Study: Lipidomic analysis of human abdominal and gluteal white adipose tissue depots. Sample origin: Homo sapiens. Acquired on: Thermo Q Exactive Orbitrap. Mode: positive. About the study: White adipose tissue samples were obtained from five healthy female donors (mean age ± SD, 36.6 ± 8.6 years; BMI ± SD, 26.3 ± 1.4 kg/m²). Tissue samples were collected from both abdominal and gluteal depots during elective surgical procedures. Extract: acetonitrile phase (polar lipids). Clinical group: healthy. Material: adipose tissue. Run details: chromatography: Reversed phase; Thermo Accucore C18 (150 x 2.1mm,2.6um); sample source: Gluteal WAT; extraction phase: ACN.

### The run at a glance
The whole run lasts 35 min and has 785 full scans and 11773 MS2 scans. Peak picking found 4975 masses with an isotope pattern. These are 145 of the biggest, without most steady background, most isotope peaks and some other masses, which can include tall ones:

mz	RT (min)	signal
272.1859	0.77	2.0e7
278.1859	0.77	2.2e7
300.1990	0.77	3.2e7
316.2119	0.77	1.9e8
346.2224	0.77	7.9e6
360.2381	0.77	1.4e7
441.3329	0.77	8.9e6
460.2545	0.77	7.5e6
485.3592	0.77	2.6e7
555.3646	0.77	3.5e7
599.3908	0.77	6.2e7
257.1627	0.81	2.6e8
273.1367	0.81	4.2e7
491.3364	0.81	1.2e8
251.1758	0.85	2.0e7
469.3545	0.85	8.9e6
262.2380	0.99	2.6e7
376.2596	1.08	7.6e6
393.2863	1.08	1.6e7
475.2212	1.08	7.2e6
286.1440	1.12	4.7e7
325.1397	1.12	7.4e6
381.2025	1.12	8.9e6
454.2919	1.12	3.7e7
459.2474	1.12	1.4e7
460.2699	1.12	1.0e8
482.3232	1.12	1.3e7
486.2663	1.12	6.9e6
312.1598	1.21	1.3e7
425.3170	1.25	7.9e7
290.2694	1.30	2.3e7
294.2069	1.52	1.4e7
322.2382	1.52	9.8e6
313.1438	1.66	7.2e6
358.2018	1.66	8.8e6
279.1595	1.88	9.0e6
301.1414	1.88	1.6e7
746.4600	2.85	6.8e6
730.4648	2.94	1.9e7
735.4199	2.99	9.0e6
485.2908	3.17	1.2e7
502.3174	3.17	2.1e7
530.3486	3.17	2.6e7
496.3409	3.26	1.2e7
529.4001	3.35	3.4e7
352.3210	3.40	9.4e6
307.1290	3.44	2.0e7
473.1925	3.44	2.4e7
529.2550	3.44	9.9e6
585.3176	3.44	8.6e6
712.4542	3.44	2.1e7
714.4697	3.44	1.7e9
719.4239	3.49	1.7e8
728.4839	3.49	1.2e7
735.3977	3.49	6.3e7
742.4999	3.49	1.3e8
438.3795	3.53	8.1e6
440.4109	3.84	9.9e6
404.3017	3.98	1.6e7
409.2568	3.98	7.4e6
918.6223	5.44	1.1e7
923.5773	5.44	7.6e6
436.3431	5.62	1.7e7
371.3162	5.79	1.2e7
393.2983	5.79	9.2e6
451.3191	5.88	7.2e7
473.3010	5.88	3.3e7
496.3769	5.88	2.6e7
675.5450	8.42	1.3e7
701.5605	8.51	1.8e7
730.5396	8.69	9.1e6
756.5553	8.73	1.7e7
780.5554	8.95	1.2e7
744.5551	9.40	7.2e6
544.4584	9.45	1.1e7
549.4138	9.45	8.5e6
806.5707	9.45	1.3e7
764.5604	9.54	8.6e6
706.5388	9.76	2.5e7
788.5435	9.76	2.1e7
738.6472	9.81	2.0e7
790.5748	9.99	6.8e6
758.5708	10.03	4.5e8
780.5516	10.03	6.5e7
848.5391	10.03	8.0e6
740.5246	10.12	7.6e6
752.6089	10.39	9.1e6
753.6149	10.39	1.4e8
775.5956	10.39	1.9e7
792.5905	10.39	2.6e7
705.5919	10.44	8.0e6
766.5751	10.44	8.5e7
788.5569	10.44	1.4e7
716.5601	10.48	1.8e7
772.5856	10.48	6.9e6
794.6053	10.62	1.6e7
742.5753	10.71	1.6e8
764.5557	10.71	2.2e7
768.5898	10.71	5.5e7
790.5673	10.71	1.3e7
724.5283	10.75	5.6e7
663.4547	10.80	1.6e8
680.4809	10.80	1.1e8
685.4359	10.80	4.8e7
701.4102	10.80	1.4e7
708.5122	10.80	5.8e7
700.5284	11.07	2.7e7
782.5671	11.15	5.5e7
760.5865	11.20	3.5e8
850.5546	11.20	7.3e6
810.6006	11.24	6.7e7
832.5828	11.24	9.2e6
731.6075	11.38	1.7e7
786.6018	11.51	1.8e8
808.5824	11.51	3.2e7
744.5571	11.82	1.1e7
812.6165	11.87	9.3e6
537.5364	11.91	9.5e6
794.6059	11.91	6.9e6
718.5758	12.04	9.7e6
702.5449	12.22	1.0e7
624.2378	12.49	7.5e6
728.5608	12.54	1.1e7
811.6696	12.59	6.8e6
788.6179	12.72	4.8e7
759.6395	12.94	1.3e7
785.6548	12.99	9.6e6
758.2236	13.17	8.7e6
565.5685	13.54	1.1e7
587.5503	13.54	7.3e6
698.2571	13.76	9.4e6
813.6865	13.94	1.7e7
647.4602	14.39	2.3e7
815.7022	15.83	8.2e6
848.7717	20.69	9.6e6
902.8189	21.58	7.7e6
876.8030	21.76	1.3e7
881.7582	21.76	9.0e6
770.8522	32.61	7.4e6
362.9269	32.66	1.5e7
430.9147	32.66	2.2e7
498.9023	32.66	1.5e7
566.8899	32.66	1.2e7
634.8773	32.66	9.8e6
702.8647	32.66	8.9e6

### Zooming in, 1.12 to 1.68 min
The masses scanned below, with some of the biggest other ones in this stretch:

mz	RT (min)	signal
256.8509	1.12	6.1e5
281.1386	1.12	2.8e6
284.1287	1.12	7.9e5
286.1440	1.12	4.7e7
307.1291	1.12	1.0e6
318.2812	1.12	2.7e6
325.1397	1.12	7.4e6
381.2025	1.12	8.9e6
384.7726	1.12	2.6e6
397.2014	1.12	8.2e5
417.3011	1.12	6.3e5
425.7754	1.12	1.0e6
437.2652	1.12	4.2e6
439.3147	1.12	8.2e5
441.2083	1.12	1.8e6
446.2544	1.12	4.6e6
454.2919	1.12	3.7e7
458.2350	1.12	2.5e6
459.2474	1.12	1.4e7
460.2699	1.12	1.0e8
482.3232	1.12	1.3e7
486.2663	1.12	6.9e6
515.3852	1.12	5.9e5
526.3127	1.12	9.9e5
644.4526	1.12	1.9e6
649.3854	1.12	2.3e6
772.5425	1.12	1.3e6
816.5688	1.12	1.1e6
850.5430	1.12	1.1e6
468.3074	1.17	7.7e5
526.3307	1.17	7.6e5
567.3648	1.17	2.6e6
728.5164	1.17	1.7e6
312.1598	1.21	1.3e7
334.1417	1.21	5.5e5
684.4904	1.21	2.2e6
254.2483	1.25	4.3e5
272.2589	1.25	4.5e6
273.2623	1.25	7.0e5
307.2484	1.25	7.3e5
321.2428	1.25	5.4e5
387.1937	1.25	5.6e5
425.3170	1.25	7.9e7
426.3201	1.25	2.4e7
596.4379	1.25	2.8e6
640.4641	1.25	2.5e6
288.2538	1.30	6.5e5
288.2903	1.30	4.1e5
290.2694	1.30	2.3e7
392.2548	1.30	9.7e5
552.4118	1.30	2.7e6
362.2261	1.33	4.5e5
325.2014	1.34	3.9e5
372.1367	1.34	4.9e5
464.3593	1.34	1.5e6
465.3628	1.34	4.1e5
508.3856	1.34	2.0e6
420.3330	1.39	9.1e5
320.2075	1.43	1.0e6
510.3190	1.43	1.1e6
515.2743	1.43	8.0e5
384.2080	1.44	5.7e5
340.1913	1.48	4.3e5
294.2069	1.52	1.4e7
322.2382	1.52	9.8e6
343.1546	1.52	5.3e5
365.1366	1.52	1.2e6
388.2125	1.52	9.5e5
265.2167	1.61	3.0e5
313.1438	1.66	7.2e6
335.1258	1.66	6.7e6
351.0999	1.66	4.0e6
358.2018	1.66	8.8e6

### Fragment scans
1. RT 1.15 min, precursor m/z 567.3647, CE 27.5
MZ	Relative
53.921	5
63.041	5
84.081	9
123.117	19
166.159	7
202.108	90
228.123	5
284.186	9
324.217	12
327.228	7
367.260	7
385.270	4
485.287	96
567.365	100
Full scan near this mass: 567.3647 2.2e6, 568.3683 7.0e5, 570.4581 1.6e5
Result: Likely formula C30H50N2O8 ([M+H]+, ion C30H51N2O8+).

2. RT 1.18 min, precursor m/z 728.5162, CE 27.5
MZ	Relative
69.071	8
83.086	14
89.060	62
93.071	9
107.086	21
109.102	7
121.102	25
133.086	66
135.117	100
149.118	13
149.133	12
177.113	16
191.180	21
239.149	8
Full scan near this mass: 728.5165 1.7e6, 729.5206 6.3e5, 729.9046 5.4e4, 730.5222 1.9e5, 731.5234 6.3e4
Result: Ion formula probably C36H74NO13+. This spectrum alone may not be enough to confirm it.
Ranked candidates for C36H70O13 [M+NH4]+:
CCCCCCCCCC(=O)OCCOCCOCCOCCOCCOCCOCCOCCOCCOCCOC(=O)CCCCC 12%
CCCCC(CC)C(=O)OCCOCCOCCOCCOCCOCCOCCOCCOCCOCCOC(=O)C(CC)CCCC 8%
CCCCCCCC(=O)OCCOCCOCCOCCOCCOCCOCCOCCOCCOCCOC(=O)C(CC)CCCC 4%
none of these 76%

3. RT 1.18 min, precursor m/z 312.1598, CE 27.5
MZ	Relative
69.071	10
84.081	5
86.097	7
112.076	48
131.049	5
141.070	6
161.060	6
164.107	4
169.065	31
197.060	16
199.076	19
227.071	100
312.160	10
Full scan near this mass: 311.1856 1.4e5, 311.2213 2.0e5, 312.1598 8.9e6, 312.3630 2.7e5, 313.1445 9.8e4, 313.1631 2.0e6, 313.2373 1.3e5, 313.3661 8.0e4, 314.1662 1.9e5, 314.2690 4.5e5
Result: Likely Piperettine, O=C(C=CC=CC=Cc1ccc2c(c1)OCO2)N1CCCCC1 (C19H21NO3, [M+H]+). Class: Benzodioxoles.
Ranked candidates for C19H21NO3 [M+H]+:
Piperettine, O=C(C=CC=CC=Cc1ccc2c(c1)OCO2)N1CCCCC1 72%
none of these 28%

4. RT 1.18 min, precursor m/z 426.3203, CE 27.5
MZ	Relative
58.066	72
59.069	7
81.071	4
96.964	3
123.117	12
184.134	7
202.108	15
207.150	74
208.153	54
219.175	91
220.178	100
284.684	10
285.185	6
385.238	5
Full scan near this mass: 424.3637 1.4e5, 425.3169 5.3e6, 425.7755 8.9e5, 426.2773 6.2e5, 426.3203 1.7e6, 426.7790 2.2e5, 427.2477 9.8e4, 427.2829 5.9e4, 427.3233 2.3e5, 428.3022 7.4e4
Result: The ion is C27H41N2O2+. What was isolated is the M+1 isotope of that ion.

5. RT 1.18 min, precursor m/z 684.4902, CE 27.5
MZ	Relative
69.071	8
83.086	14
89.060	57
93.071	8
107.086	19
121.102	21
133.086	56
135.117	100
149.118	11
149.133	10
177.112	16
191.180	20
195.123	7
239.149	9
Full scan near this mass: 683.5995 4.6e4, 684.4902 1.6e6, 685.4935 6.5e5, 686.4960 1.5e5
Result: Likely formula C34H66O12 ([M+NH4]+, ion C34H70NO12+).
Ranked candidates for C34H66O12 [M+NH4]+:
CC(C)CC(C)(C#CC(C)(CC(C)C)OCCOCCOCCOCCOCCO)OCCOCCOCCOCCOCCO 35%
none of these 65%

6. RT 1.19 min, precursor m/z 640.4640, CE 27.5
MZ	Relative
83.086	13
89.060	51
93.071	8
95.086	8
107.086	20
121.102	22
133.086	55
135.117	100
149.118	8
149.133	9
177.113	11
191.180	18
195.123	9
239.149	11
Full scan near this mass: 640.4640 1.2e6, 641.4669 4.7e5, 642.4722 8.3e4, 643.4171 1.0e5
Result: Ion formula probably C32H66NO11+. This spectrum alone may not be enough to confirm it.

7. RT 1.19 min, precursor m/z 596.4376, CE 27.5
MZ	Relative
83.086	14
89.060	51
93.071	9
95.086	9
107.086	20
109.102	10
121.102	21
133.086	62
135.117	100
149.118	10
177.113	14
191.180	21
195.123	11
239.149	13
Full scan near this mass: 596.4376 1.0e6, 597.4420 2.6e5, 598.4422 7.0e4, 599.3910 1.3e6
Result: Ion formula probably C30H62NO10+.

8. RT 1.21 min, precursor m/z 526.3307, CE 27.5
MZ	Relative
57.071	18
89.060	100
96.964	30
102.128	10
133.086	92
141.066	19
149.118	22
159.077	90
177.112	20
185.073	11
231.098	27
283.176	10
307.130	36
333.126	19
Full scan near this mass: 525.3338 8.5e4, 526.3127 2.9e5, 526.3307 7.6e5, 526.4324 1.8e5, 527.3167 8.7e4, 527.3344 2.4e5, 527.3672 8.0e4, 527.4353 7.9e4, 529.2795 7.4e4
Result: By mass alone: 159.077 C6H11N2O3+, 149.118 C7H17O3+, 141.066 C6H9N2O2+, 133.086 C6H13O3+, 89.060 C4H9O2+.

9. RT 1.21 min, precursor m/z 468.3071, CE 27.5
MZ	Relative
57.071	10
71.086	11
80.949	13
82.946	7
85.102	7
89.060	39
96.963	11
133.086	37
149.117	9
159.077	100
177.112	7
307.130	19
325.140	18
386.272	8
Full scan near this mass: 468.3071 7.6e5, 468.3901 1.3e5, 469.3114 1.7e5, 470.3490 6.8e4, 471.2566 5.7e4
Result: Ion formula probably C24H42N3O6+. This spectrum alone may not be enough to confirm it.

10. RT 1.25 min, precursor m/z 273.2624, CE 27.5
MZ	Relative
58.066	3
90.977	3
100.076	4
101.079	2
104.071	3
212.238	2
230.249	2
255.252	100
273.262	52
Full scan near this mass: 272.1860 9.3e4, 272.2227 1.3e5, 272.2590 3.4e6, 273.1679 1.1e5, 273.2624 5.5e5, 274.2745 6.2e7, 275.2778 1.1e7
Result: Precursor loses H2O to 255.252. The ion is C16H34NO2+. What was isolated is the M+1 isotope of that ion.

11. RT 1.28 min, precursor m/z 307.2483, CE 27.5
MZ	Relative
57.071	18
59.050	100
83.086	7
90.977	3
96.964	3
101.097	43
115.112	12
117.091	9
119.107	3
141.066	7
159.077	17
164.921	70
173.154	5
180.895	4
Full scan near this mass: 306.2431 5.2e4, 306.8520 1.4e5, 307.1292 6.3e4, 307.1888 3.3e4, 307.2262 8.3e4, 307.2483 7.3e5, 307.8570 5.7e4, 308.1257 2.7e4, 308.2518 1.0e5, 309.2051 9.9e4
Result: Likely formula C16H34O5 ([M+H]+, ion C16H35O5+). Class: Organooxygen compounds.
Ranked candidates for C16H34O5 [M+H]+:
CCCCOCC(C)OCC(C)OCC(C)OCC(C)O 16%
3-[3-[3-(3-butoxypropoxy)propoxy]propoxy]propan-1-ol, CCCCOCCCOCCCOCCCOCCCO 15%
2-[2-[2-(2-butoxypropoxy)propoxy]propoxy]propan-1-ol, CCCCOC(C)COC(C)COC(C)COC(C)CO 4%
none of these 65%

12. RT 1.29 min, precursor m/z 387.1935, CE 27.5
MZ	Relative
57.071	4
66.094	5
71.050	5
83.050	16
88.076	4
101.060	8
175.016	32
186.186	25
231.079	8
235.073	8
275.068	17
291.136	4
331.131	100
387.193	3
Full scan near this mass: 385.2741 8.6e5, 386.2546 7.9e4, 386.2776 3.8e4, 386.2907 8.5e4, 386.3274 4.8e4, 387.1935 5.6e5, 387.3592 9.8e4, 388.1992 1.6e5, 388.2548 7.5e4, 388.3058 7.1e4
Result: Precursor loses C4H8 to 331.131. Ion formula probably C21H27N2O5+. A better scan would help confirm this.

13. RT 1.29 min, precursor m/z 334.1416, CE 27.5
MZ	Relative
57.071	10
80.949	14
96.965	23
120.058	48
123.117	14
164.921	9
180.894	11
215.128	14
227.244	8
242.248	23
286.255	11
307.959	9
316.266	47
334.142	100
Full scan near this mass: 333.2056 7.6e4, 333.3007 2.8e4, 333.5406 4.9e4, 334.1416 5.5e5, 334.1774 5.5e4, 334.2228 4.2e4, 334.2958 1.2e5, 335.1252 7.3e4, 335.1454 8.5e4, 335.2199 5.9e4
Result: Elutes with scan 3, and the two masses fit one molecule, C19H21NO3, as [M+H]+ there and [M+Na]+ here. So this ion is probably C19H21NNaO3+.

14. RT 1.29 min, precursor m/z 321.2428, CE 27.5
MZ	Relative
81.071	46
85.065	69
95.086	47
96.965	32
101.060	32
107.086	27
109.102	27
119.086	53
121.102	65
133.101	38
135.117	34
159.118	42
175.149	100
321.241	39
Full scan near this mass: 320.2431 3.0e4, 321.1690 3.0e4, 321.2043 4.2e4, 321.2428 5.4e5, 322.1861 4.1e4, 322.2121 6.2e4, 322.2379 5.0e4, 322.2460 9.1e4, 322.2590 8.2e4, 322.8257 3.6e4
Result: Likely formula C20H32O3 ([M+H]+, ion C20H33O3+).

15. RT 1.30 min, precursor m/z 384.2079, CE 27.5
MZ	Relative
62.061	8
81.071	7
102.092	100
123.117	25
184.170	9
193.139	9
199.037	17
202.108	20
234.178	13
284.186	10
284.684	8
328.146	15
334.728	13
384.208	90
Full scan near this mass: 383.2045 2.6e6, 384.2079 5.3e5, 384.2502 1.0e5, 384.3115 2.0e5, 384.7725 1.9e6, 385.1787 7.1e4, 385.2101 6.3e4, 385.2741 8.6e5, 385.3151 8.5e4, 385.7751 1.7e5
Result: Precursor loses C4H8 to 328.146. The ion is C18H32NaO7+. What was isolated is the M+1 isotope of that ion.

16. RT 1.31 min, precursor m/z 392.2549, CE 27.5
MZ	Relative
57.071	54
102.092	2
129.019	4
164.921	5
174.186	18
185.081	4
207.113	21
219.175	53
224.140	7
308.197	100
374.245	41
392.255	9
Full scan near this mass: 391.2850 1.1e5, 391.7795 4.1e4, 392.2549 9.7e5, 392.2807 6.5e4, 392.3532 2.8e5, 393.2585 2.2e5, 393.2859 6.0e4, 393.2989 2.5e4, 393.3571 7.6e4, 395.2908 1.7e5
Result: Precursor loses H2O to 374.245. Likely formula C21H33N3O4 ([M+H]+, ion C21H34N3O4+). A better scan would help confirm this.
Ranked candidates for C21H33N3O4 [M+H]+:
CC(C)(C)C(=O)Nc1cc(NC(=O)C(C)(C)C)c(O)c(NC(=O)C(C)(C)C)c1 (in silico) 12%
none of these 88%

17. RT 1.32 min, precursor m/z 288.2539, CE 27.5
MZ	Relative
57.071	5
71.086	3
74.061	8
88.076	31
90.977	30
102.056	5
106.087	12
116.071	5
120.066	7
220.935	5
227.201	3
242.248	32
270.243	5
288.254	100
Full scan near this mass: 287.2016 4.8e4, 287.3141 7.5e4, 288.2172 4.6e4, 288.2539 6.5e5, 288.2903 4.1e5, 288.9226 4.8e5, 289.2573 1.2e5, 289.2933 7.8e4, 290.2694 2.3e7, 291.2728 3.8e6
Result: Precursor loses H2O to 270.243, CH2O2 to 242.248. Tentatively CCCCCCCCCCCCCNC(CO)C(=O)O or a related isomer (C16H33NO3, [M+H]+). Class: Carboxylic acids and derivatives.

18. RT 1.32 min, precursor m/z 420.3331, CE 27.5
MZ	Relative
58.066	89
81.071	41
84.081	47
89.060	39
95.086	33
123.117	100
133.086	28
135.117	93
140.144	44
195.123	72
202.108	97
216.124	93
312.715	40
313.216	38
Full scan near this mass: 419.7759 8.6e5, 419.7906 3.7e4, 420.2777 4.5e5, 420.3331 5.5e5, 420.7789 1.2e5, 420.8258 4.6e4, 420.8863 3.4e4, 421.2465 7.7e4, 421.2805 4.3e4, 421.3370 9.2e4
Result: By mass alone: 140.144 C9H18N+, 135.117 C10H15+, 123.117 C9H15+, 89.060 C4H9O2+, 84.081 C5H10N+. Tentative formulas, best first: C22H46NO6+ 0.78. The spectrum may be mixed.

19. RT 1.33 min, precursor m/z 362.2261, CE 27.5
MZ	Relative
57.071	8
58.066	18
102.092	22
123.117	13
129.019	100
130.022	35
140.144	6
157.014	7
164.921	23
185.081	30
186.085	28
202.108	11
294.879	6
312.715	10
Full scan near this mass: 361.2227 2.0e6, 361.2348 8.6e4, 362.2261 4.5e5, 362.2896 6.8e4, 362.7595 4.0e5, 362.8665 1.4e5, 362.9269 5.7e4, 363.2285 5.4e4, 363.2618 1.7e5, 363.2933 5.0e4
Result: Likely Tributyl citrate, CCCCOC(=O)CC(O)(CC(=O)OCCCC)C(=O)OCCCC (C18H32O7, [M+H]+). Class: Carboxylic acids and derivatives. What was isolated is the M+1 isotope of that ion.

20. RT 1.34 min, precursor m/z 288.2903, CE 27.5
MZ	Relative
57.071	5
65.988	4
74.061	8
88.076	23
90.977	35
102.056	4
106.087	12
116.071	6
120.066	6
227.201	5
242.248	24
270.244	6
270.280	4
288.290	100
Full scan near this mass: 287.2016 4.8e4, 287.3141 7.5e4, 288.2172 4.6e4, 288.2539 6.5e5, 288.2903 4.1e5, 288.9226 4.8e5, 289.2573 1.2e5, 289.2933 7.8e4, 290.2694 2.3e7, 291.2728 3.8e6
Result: Precursor loses C2H6O to 242.248. The ion is C17H38NO2+. The spectrum may be mixed.

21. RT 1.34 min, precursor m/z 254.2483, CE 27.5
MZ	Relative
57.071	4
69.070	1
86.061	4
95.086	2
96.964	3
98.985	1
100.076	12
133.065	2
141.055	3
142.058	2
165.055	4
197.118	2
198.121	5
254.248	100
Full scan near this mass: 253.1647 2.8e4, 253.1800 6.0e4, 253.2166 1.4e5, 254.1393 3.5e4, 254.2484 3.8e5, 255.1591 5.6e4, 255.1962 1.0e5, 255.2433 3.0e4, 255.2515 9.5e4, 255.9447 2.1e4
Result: The ion is C16H32NO+.

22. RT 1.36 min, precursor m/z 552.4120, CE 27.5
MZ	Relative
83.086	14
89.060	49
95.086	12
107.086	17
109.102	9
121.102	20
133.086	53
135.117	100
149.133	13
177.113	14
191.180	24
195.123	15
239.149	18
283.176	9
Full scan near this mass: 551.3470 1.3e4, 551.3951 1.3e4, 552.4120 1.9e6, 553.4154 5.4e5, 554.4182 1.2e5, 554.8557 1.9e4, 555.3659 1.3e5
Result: Ion formula probably C28H58NO9+.

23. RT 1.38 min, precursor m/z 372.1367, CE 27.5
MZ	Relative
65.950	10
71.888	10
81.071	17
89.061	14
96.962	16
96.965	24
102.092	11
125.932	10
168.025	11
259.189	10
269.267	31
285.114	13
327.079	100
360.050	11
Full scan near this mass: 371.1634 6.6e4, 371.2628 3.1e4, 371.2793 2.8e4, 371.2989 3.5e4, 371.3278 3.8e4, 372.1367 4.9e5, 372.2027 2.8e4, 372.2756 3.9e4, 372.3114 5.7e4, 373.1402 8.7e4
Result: Precursor loses C2H7N to 327.079. By mass alone: 102.092 C5H12NO+, 81.071 C6H9+.

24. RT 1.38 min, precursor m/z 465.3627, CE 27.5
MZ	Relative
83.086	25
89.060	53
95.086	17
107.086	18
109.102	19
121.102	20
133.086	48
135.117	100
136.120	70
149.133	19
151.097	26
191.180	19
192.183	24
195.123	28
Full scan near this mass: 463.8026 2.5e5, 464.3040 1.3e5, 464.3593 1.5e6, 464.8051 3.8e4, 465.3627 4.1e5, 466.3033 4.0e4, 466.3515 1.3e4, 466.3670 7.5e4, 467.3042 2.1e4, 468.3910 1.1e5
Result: By mass alone: 151.097 C6H15O4+, 135.117 C10H15+, 133.086 C6H13O3+, 121.102 C9H13+, 89.060 C4H9O2+.

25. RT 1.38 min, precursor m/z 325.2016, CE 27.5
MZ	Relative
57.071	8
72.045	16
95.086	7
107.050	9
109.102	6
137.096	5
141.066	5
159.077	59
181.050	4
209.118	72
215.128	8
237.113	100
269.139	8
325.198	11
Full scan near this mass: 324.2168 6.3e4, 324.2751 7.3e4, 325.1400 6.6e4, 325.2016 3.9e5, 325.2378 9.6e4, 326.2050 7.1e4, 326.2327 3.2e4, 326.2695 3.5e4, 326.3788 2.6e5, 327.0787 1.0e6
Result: Likely formula C18H28O5 ([M+H]+, ion C18H29O5+). A better scan would help confirm this.

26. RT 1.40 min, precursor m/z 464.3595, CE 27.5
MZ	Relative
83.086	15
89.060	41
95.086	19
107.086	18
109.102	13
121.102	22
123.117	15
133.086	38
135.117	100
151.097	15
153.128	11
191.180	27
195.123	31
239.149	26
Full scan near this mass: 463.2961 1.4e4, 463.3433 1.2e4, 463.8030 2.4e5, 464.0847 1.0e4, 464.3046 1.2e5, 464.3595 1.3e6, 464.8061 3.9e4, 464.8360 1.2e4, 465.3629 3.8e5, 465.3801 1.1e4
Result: Ion formula probably C24H50NO7+. This spectrum alone may not be enough to confirm it.
Ranked candidates for C24H46O7 [M+NH4]+:
Tetraethylene glycol di(2-ethylhexanoate), CCCCC(CC)C(=O)OCCOCCOCCOCCOC(=O)C(CC)CCCC 48%
2-[2-[2-(2-octanoyloxyethoxy)ethoxy]ethoxy]ethyl octanoate, CCCCCCCC(=O)OCCOCCOCCOCCOC(=O)CCCCCCC 3%
none of these 49%

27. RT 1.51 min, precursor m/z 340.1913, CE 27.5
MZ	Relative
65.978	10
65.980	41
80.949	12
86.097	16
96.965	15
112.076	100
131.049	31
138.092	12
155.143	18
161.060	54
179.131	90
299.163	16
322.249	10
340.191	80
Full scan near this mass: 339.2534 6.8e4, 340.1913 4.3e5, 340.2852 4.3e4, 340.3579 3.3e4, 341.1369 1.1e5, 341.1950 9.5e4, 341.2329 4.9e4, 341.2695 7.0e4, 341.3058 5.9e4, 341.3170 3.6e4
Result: The ion is C21H26NO3+. Class: Benzodioxoles.

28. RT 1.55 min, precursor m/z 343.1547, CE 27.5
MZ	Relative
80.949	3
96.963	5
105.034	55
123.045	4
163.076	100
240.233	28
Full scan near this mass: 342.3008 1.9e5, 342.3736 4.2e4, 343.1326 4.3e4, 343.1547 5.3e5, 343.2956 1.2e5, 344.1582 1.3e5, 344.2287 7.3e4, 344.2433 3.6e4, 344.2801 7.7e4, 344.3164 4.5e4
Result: The ion is C20H23O5+. Class: Benzene and substituted derivatives.

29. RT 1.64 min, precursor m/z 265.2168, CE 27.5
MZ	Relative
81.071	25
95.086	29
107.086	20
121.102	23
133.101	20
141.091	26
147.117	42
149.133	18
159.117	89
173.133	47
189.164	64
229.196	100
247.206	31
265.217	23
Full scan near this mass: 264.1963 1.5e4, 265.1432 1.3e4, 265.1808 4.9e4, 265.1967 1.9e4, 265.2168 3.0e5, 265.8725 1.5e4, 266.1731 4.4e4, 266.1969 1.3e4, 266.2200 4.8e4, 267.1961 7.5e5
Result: The ion is C17H29O2+.

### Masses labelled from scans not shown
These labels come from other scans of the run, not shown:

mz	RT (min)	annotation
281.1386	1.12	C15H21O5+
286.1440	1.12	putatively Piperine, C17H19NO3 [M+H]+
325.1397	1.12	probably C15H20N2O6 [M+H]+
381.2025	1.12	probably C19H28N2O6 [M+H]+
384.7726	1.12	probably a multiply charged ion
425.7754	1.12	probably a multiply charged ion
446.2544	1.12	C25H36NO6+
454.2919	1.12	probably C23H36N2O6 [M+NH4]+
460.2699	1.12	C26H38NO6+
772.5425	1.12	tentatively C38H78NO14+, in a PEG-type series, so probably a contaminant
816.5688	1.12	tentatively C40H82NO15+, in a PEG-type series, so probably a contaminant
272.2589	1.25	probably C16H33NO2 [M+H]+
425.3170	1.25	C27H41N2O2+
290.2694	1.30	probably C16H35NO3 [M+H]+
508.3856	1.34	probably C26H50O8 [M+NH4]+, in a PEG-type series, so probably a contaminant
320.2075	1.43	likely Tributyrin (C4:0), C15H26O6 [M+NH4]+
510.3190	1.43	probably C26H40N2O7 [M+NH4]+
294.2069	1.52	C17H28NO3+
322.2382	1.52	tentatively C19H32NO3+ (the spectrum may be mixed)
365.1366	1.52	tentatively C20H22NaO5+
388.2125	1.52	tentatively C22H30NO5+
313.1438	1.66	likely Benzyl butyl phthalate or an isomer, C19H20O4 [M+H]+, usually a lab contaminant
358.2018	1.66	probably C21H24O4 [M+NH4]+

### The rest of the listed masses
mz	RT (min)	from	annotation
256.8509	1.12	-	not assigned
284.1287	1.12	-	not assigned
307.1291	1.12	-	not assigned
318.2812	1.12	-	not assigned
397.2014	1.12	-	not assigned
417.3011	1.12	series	probably a PEG-type polymer or detergent, one of a series with steps of C2H4O
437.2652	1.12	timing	probably [M+H]+ of the molecule that gives 454.2919 (C23H36N2O6)
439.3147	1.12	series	probably a PEG-type polymer or detergent, one of a series with steps of C2H4O
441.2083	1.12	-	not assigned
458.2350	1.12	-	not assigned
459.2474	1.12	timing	probably [M+Na]+ of the molecule that gives 454.2919 (C23H36N2O6)
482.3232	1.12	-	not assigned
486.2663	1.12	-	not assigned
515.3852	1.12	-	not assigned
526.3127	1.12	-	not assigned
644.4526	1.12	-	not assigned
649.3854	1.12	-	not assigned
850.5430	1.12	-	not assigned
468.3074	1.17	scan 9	tentatively C24H42N3O6+
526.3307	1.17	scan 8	not assigned
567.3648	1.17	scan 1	probably C30H50N2O8 [M+H]+
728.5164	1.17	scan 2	tentatively C36H74NO13+, in a PEG-type series, so probably a contaminant
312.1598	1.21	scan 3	likely Piperettine, C19H21NO3 [M+H]+
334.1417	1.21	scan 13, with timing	probably [M+Na]+ of the molecule that gives 312.1598 (likely Piperettine)
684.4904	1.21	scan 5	probably C34H66O12 [M+NH4]+, in a PEG-type series, so probably a contaminant
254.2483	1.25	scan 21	C16H32NO+
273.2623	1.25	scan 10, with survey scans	probably an isotope peak of 272.2589
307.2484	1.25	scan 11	probably C16H34O5 [M+H]+
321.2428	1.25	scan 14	probably C20H32O3 [M+H]+
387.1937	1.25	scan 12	tentatively C21H27N2O5+
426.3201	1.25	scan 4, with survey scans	probably an isotope peak of 425.3170
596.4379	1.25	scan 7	tentatively C30H62NO10+, in a PEG-type series, so probably a contaminant
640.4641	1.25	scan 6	tentatively C32H66NO11+, in a PEG-type series, so probably a contaminant
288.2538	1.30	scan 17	tentatively CCCCCCCCCCCCCNC(CO)C(=O)O or an isomer, C16H33NO3 [M+H]+
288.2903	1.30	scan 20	C17H38NO2+ (the spectrum may be mixed)
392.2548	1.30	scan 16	probably C21H33N3O4 [M+H]+
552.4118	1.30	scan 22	tentatively C28H58NO9+, in a PEG-type series, so probably a contaminant
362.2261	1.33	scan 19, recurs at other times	perhaps an isotope peak of C18H33O7+ (perhaps background, or a peak's tail)
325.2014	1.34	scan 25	probably C18H28O5 [M+H]+
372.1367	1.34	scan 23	not assigned
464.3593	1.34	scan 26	tentatively C24H50NO7+, in a PEG-type series, so probably a contaminant
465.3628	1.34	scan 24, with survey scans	probably an isotope peak of 464.3593
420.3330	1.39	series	probably a PEG-type polymer or detergent, one of a series with steps of C2H4O
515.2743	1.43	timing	probably [M+Na]+ of the molecule that gives 510.3190 (C26H40N2O7)
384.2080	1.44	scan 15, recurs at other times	perhaps an isotope peak of C18H32NaO7+ (perhaps background, or a peak's tail)
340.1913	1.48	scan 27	C21H26NO3+
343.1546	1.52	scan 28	C20H23O5+
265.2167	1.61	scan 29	C17H29O2+
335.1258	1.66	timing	probably [M+Na]+ of the molecule that gives 313.1438 (likely Benzyl butyl phthalate or an isomer), usually a lab contaminant
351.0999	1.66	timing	probably [M+K]+ of the molecule that gives 313.1438 (likely Benzyl butyl phthalate or an isomer), usually a lab contaminant

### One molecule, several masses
- At 1.12 min, 3 masses probably come from one molecule, C23H36N2O6: 454.2919 [M+NH4]+, 437.2652 [M+H]+ and 459.2474 [M+Na]+.
- At 1.21 min, 2 masses probably come from one molecule, likely Piperettine (C19H21NO3): 312.1598 [M+H]+ and 334.1417 [M+Na]+.
- At 1.43 min, 2 masses probably come from one molecule, C26H40N2O7: 510.3190 [M+NH4]+ and 515.2743 [M+Na]+.
- At 1.66 min, 3 masses probably come from one molecule, likely Benzyl butyl phthalate or an isomer (C19H20O4), usually a lab contaminant: 313.1438 [M+H]+, 335.1258 [M+Na]+ and 351.0999 [M+K]+.